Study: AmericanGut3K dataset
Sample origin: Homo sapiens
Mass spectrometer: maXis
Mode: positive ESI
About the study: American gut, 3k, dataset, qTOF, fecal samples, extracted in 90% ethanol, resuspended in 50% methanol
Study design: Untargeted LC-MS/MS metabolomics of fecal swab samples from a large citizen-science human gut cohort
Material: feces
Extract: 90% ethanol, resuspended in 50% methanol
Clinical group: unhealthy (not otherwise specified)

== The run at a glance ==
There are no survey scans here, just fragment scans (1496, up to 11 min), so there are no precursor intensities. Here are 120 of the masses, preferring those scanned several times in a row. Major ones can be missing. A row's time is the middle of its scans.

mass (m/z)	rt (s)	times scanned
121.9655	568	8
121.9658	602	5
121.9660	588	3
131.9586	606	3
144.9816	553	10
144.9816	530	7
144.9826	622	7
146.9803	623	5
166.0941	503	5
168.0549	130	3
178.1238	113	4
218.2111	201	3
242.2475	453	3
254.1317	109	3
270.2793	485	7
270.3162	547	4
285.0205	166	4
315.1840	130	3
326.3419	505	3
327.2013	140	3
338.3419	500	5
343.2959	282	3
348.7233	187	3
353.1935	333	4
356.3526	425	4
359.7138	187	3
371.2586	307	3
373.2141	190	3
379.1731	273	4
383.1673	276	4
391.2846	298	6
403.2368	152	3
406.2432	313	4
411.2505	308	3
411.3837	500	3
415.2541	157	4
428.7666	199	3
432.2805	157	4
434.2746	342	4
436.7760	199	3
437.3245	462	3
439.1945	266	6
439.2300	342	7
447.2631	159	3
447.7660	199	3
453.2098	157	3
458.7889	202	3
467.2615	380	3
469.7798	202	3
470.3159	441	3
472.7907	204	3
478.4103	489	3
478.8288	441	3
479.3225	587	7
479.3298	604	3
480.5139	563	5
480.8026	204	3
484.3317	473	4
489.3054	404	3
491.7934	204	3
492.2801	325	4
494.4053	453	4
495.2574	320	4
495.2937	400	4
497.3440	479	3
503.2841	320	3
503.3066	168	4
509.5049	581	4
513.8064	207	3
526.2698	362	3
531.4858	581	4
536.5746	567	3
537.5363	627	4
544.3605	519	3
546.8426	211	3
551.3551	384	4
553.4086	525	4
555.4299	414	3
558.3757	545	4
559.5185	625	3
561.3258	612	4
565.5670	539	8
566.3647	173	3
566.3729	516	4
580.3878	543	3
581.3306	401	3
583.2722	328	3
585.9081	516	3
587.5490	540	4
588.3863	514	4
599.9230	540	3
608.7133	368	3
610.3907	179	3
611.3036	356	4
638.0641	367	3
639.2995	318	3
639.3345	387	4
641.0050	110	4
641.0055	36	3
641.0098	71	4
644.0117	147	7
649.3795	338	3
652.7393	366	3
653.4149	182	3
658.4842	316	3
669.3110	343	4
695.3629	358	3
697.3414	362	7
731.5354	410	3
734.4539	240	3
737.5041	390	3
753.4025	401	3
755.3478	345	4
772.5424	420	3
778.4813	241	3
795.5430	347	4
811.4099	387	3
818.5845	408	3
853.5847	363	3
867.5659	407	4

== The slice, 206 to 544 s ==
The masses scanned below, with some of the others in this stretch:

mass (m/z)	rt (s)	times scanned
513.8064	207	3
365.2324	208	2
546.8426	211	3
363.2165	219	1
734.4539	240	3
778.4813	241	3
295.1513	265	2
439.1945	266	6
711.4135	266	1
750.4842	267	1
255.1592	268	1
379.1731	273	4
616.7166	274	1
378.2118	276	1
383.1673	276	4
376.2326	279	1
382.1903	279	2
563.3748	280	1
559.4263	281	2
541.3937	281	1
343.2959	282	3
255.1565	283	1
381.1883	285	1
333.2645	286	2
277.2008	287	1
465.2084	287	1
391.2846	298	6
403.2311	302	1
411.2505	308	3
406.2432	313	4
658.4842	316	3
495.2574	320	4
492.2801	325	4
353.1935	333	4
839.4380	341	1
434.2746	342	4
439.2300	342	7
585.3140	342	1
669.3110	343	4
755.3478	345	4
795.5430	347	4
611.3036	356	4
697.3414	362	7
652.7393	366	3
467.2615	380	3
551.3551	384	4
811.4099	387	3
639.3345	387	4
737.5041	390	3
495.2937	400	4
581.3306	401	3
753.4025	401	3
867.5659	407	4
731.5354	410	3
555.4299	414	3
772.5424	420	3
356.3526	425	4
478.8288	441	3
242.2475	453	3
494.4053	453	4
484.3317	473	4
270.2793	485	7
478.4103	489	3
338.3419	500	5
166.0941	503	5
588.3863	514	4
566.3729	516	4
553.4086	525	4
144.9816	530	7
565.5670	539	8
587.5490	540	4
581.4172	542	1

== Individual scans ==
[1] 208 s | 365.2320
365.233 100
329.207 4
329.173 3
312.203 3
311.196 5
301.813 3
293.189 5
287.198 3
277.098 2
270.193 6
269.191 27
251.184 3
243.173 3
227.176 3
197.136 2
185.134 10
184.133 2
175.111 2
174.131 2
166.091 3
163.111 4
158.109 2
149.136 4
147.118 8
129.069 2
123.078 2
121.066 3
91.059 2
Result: Composition C21H33O5+; not identified further. This scan alone may not settle the call.

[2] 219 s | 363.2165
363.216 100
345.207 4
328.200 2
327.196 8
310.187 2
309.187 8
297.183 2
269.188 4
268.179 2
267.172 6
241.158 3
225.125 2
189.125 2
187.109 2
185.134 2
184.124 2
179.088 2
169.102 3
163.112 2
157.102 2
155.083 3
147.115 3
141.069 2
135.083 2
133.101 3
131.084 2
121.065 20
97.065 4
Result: Likely Hydrocortisone, CC12CCC(=O)C=C1CCC1C2C(O)CC2(C)C1CCC2(O)C(=O)CO (C21H30O5, [M+H]+). Confidence 0.71.
Assigned peaks:
  97.065 C6H9O+
  121.065 C8H9O+
  133.101 C10H13+
  141.069 C11H9+
  157.102 C12H13+
  163.112 C11H15O+
  241.158 C17H21O+
  267.172 C19H23O+
  269.188 C19H25O+
  297.183 C20H25O2+
  327.196 C21H27O3+
  345.207 C21H29O4+
  363.216 precursor
Possible structures for C21H30O5 [M+H]+ (probability):
  Hydrocortisone, CC12CCC(=O)C=C1CCC1C2C(O)CC2(C)C1CCC2(O)C(=O)CO (0.71)
  CC12CCC(=O)C=C1CCC1(O)C2CCC2(C)C1CCC2(O)C(=O)CO (0.04)
  not listed (0.25)

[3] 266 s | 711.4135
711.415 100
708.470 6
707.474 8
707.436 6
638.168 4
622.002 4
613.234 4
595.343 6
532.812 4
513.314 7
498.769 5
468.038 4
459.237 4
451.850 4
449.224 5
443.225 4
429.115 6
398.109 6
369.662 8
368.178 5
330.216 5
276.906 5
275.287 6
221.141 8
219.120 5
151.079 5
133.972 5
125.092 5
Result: Tentative composition C32H64NaO15+. This ion alone may not settle the call.

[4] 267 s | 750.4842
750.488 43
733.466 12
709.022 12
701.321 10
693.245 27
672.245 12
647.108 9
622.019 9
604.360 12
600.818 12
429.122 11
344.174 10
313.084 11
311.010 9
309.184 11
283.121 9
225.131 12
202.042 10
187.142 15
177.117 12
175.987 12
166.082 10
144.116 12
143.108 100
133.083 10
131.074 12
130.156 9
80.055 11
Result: Tentative composition C34H72NO16+. This scan alone may not settle the call. Much of the strong signal is not assigned to this ion.

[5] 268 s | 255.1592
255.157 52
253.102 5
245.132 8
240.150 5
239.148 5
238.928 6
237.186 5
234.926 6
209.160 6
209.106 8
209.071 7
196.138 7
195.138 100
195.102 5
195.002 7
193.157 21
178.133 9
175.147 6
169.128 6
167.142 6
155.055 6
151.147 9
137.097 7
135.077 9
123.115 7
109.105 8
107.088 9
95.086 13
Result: Tentative composition C14H23O4+. Confidence 0.60.
Assigned peaks:
  95.086 C7H11+
  167.142 C11H19O+
  175.147 C13H19+
  195.102 C11H15O3+
  195.138 C12H19O2+
  255.157 precursor
Possible structures for C14H22O4 [M+H]+ (probability):
  CC(=O)OC(CC1CC(C)=CC1(C)C)OC(C)=O (0.04)
  CCCC1CC(C(=O)OC)C(=O)C(C(C)C)C1=O (0.03)
  CCCC1C(=O)C(C(=O)OC)CC(C(C)C)C1=O (0.03)
  not listed (0.90)

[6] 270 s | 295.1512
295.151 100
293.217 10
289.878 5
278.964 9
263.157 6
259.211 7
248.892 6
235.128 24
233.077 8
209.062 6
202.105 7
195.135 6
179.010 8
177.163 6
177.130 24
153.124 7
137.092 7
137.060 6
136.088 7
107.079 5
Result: Tentative composition C14H24NaO5+. This scan alone may not settle the call.

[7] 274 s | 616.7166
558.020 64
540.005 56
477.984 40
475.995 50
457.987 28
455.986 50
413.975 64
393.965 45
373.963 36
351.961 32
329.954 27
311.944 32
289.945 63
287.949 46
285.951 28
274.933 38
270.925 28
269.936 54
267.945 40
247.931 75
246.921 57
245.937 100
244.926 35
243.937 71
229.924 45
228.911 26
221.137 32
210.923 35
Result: Reads as inorganic or metal-containing ion. Confidence 0.80.

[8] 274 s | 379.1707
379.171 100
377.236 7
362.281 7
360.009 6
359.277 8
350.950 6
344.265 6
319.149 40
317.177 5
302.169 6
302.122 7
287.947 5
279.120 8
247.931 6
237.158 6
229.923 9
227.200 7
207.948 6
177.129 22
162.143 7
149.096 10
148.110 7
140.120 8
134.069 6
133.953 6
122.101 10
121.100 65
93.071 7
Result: Tentative composition C18H28NaO7+. This scan alone may not settle the call. Confidence 0.74.
Assigned peaks:
  121.100 C9H13+
  149.096 C10H13O+
  227.200 C14H27O2+
  279.120 C13H20NaO5+
  319.149 C16H24NaO5+
  379.171 precursor

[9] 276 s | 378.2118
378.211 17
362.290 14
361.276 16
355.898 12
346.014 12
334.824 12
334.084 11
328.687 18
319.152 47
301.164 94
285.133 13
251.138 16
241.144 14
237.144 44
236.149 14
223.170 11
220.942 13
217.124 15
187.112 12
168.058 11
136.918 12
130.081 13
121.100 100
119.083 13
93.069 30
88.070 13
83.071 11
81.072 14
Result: Tentative composition C17H32NO8+. This scan alone may not settle the call.

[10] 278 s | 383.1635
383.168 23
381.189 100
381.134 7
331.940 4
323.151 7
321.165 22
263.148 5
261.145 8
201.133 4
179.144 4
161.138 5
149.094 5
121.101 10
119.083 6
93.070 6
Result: Low-mass fragments fit 121.101 C9H13+, 93.070 C7H9+.

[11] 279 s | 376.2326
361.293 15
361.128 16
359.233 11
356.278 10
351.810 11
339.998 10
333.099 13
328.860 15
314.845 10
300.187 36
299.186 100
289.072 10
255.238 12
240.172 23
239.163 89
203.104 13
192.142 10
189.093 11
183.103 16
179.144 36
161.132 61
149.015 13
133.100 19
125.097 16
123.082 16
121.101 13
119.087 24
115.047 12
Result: Ion C18H34NO7+, likely [M+NH4]+ of C18H30O7; structure open. This scan alone may not settle the call. Confidence 0.89.
Assigned peaks:
  121.101 C9H13+
  125.097 C8H13O+
  161.132 C12H17+
  183.103 C13H13N+•
  239.163 C14H23O3+
  299.186 C16H27O5+

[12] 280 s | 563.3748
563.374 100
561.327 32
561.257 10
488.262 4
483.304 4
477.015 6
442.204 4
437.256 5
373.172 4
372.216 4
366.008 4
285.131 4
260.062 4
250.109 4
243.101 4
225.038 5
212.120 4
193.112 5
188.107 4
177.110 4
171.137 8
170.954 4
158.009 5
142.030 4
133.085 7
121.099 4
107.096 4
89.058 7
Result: Composition C27H56NaO10+; not identified further. This ion alone may not settle the call.

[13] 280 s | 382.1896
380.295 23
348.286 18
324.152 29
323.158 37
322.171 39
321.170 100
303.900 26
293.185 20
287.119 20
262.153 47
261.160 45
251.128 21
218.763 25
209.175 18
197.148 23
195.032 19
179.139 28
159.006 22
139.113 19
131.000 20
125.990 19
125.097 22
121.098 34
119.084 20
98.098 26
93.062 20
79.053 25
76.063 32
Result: Tentative composition C22H25FN3O2+. This scan alone may not settle the call.

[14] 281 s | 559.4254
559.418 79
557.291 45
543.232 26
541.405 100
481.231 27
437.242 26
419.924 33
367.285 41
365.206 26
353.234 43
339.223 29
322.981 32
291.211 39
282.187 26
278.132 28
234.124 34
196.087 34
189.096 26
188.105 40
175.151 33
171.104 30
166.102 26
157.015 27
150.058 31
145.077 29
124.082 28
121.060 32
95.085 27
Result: Low-mass fragments fit 95.085 C7H11+.

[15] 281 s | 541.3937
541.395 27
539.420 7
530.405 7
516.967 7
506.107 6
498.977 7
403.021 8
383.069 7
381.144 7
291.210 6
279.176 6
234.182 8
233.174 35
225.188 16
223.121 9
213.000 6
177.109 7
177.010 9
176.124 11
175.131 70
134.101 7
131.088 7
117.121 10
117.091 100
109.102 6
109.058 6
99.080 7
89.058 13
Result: Likely PPG (9), CC(O)COC(C)COC(C)COC(C)COC(C)COC(C)COC(C)COC(C)COC(C)CO (C27H56O10, [M+H]+). Confidence 0.83.
Assigned peaks:
  99.080 C6H11O+
  117.091 C6H13O2+
  233.174 C12H25O4+
  291.210 C22H27+
  541.395 precursor
Possible structures for C27H56O10 [M+H]+ (probability):
  PPG (9), CC(O)COC(C)COC(C)COC(C)COC(C)COC(C)COC(C)COC(C)COC(C)CO (0.83)
  not listed (0.17)

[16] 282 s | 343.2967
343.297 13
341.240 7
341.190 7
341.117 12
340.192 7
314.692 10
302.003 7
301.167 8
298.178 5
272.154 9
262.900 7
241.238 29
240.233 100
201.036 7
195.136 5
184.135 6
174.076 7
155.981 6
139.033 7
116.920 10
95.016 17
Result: Tentative composition C19H39N2O3+. Confidence 0.78. Likely class: Carboxylic acids and derivatives.
Assigned peaks:
  240.233 C15H30NO+
  343.297 precursor

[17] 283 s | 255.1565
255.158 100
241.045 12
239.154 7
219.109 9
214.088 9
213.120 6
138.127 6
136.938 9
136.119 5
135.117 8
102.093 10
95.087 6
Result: Tentative composition C12H24NaO4+. This scan alone may not settle the call.

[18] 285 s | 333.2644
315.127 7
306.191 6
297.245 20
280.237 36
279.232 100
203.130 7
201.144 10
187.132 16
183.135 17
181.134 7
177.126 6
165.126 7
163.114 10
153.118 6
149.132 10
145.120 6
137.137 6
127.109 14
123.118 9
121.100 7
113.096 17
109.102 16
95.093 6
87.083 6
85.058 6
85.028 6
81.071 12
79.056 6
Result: Ion C18H37O5+, likely [M+H]+ of C18H36O5; structure open. This scan alone may not settle the call. Confidence 0.76.
Assigned peaks:
  81.071 C6H9+
  85.028 C4H5O2+
  109.102 C8H13+
  113.096 C7H13O+
  121.100 C9H13+
  149.132 C11H17+
  165.126 C11H17O+
  177.126 C12H17O+
  187.132 C10H19O3+
  279.232 C18H31O2+

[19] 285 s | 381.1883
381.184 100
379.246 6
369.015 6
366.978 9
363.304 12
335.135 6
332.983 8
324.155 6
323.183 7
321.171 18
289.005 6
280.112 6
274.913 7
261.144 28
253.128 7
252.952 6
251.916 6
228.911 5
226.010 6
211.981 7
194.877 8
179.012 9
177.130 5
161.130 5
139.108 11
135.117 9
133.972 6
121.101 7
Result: Low-mass fragments fit 135.117 C10H15+, 121.101 C9H13+.

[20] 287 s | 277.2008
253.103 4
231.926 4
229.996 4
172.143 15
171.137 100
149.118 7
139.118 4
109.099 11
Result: Tentative composition C14H29O5+. This scan alone may not settle the call. Confidence 0.79.
Assigned peaks:
  149.118 C7H17O3+
  171.137 C10H19O2+

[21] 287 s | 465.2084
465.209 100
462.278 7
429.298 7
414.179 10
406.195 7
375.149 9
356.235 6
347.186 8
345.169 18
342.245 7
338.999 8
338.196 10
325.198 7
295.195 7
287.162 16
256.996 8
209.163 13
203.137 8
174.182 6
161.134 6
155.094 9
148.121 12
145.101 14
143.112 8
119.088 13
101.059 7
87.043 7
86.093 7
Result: Tentative composition C22H34NaO9+. This scan alone may not settle the call.

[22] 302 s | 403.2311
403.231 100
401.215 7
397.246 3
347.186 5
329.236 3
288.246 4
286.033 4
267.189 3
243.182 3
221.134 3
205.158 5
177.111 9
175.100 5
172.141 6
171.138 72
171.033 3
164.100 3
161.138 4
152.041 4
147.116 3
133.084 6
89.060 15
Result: Low-mass fragments fit 171.138 C10H19O2+, 89.060 C4H9O2+. Often a marker: 89.060 (polyethylene glycol unit); isomers are possible.

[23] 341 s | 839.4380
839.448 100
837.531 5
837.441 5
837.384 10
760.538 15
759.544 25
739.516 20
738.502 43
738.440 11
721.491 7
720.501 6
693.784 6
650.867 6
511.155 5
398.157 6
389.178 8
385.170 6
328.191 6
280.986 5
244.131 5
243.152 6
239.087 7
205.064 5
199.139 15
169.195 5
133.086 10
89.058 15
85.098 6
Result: Low-mass fragments fit 169.195 C12H25+.

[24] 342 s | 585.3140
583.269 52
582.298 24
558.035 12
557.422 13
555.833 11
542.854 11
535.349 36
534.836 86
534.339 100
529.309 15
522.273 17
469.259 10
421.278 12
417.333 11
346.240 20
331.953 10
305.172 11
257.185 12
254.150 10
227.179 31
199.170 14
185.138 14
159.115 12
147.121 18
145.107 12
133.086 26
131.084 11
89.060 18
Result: Low-mass fragments fit 133.086 C6H13O3+, 89.060 C4H9O2+. Often a marker: 133.086 (polyethylene glycol unit), 89.060 (polyethylene glycol unit); isomers are possible.

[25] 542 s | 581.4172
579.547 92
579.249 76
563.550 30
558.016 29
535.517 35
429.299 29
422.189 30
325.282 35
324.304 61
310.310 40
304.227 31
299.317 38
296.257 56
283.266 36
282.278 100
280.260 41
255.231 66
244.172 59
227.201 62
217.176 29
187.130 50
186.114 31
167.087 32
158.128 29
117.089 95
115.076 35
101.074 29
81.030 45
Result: Tentative composition C35H58NaO5+. This ion alone may not settle the call.

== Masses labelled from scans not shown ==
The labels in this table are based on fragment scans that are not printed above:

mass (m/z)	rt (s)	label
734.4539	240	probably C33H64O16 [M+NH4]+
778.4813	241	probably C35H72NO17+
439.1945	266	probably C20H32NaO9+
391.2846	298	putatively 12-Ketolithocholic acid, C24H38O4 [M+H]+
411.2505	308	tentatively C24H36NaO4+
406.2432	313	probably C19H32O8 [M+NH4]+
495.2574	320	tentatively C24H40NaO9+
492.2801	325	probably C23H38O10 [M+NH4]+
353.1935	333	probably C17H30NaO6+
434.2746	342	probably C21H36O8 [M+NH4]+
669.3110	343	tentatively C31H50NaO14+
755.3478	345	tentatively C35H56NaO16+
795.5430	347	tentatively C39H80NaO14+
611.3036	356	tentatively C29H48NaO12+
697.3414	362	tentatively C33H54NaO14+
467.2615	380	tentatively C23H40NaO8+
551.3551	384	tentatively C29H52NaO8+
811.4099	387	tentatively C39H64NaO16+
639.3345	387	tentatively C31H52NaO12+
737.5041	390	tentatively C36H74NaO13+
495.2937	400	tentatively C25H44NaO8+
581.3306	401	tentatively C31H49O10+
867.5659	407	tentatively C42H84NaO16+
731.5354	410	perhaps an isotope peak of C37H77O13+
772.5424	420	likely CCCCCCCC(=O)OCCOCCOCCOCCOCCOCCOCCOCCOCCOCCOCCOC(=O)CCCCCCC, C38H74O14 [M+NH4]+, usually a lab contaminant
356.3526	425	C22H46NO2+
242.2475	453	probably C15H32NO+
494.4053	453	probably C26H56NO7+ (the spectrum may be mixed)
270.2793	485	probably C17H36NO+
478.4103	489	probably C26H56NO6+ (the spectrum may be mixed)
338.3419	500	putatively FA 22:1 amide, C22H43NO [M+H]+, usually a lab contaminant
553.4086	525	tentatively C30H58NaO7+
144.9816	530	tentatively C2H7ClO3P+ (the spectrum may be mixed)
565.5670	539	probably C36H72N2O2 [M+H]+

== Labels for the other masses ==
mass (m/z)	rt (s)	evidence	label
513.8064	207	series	probably an ethoxylated polymer, one of a series 44.026 Da apart in neutral mass
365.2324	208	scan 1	probably C21H33O5+
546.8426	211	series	probably an ethoxylated polymer, one of a series 44.026 Da apart in neutral mass
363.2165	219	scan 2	likely Hydrocortisone, C21H30O5 [M+H]+
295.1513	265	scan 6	tentatively C14H24NaO5+
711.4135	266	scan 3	tentatively C32H64NaO15+
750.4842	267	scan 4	tentatively C34H72NO16+ (the spectrum may be mixed)
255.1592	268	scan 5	tentatively C14H23O4+
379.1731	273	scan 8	tentatively C18H28NaO7+
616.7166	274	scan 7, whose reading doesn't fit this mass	no label
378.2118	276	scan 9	tentatively C17H32NO8+
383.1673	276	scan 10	no label
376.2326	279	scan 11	probably C18H30O7 [M+NH4]+
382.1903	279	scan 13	tentatively C22H25FN3O2+
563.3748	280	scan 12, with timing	probably [M+Na]+ of the molecule that gives 541.3937 (likely PPG (9)), usually a lab contaminant
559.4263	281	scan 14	no label
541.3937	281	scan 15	likely PPG (9), C27H56O10 [M+H]+, usually a lab contaminant
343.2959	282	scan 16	tentatively C19H39N2O3+
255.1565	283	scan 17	tentatively C12H24NaO4+
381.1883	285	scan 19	no label
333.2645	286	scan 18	probably C18H36O5 [M+H]+
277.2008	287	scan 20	tentatively C14H29O5+
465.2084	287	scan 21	tentatively C22H34NaO9+
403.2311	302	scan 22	no label
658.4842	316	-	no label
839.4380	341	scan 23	no label
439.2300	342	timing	probably [M+Na]+ of the molecule that gives 434.2746 (C21H36O8)
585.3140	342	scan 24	no label
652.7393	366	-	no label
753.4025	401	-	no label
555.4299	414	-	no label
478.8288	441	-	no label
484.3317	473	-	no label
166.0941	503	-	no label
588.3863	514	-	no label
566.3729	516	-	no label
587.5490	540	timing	probably [M+Na]+ of the molecule that gives 565.5670 (C36H72N2O2)
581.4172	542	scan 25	tentatively C35H58NaO5+

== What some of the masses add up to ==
- At 281 s, 2 masses probably come from one molecule, likely PPG (9) (C27H56O10), usually a lab contaminant: 541.3937 [M+H]+ and 563.3748 [M+Na]+.
- At 342 s, 2 masses probably come from one molecule, C21H36O8: 434.2746 [M+NH4]+ and 439.2300 [M+Na]+.
- At 539 s, 2 masses probably come from one molecule, C36H72N2O2: 565.5670 [M+H]+ and 587.5490 [M+Na]+.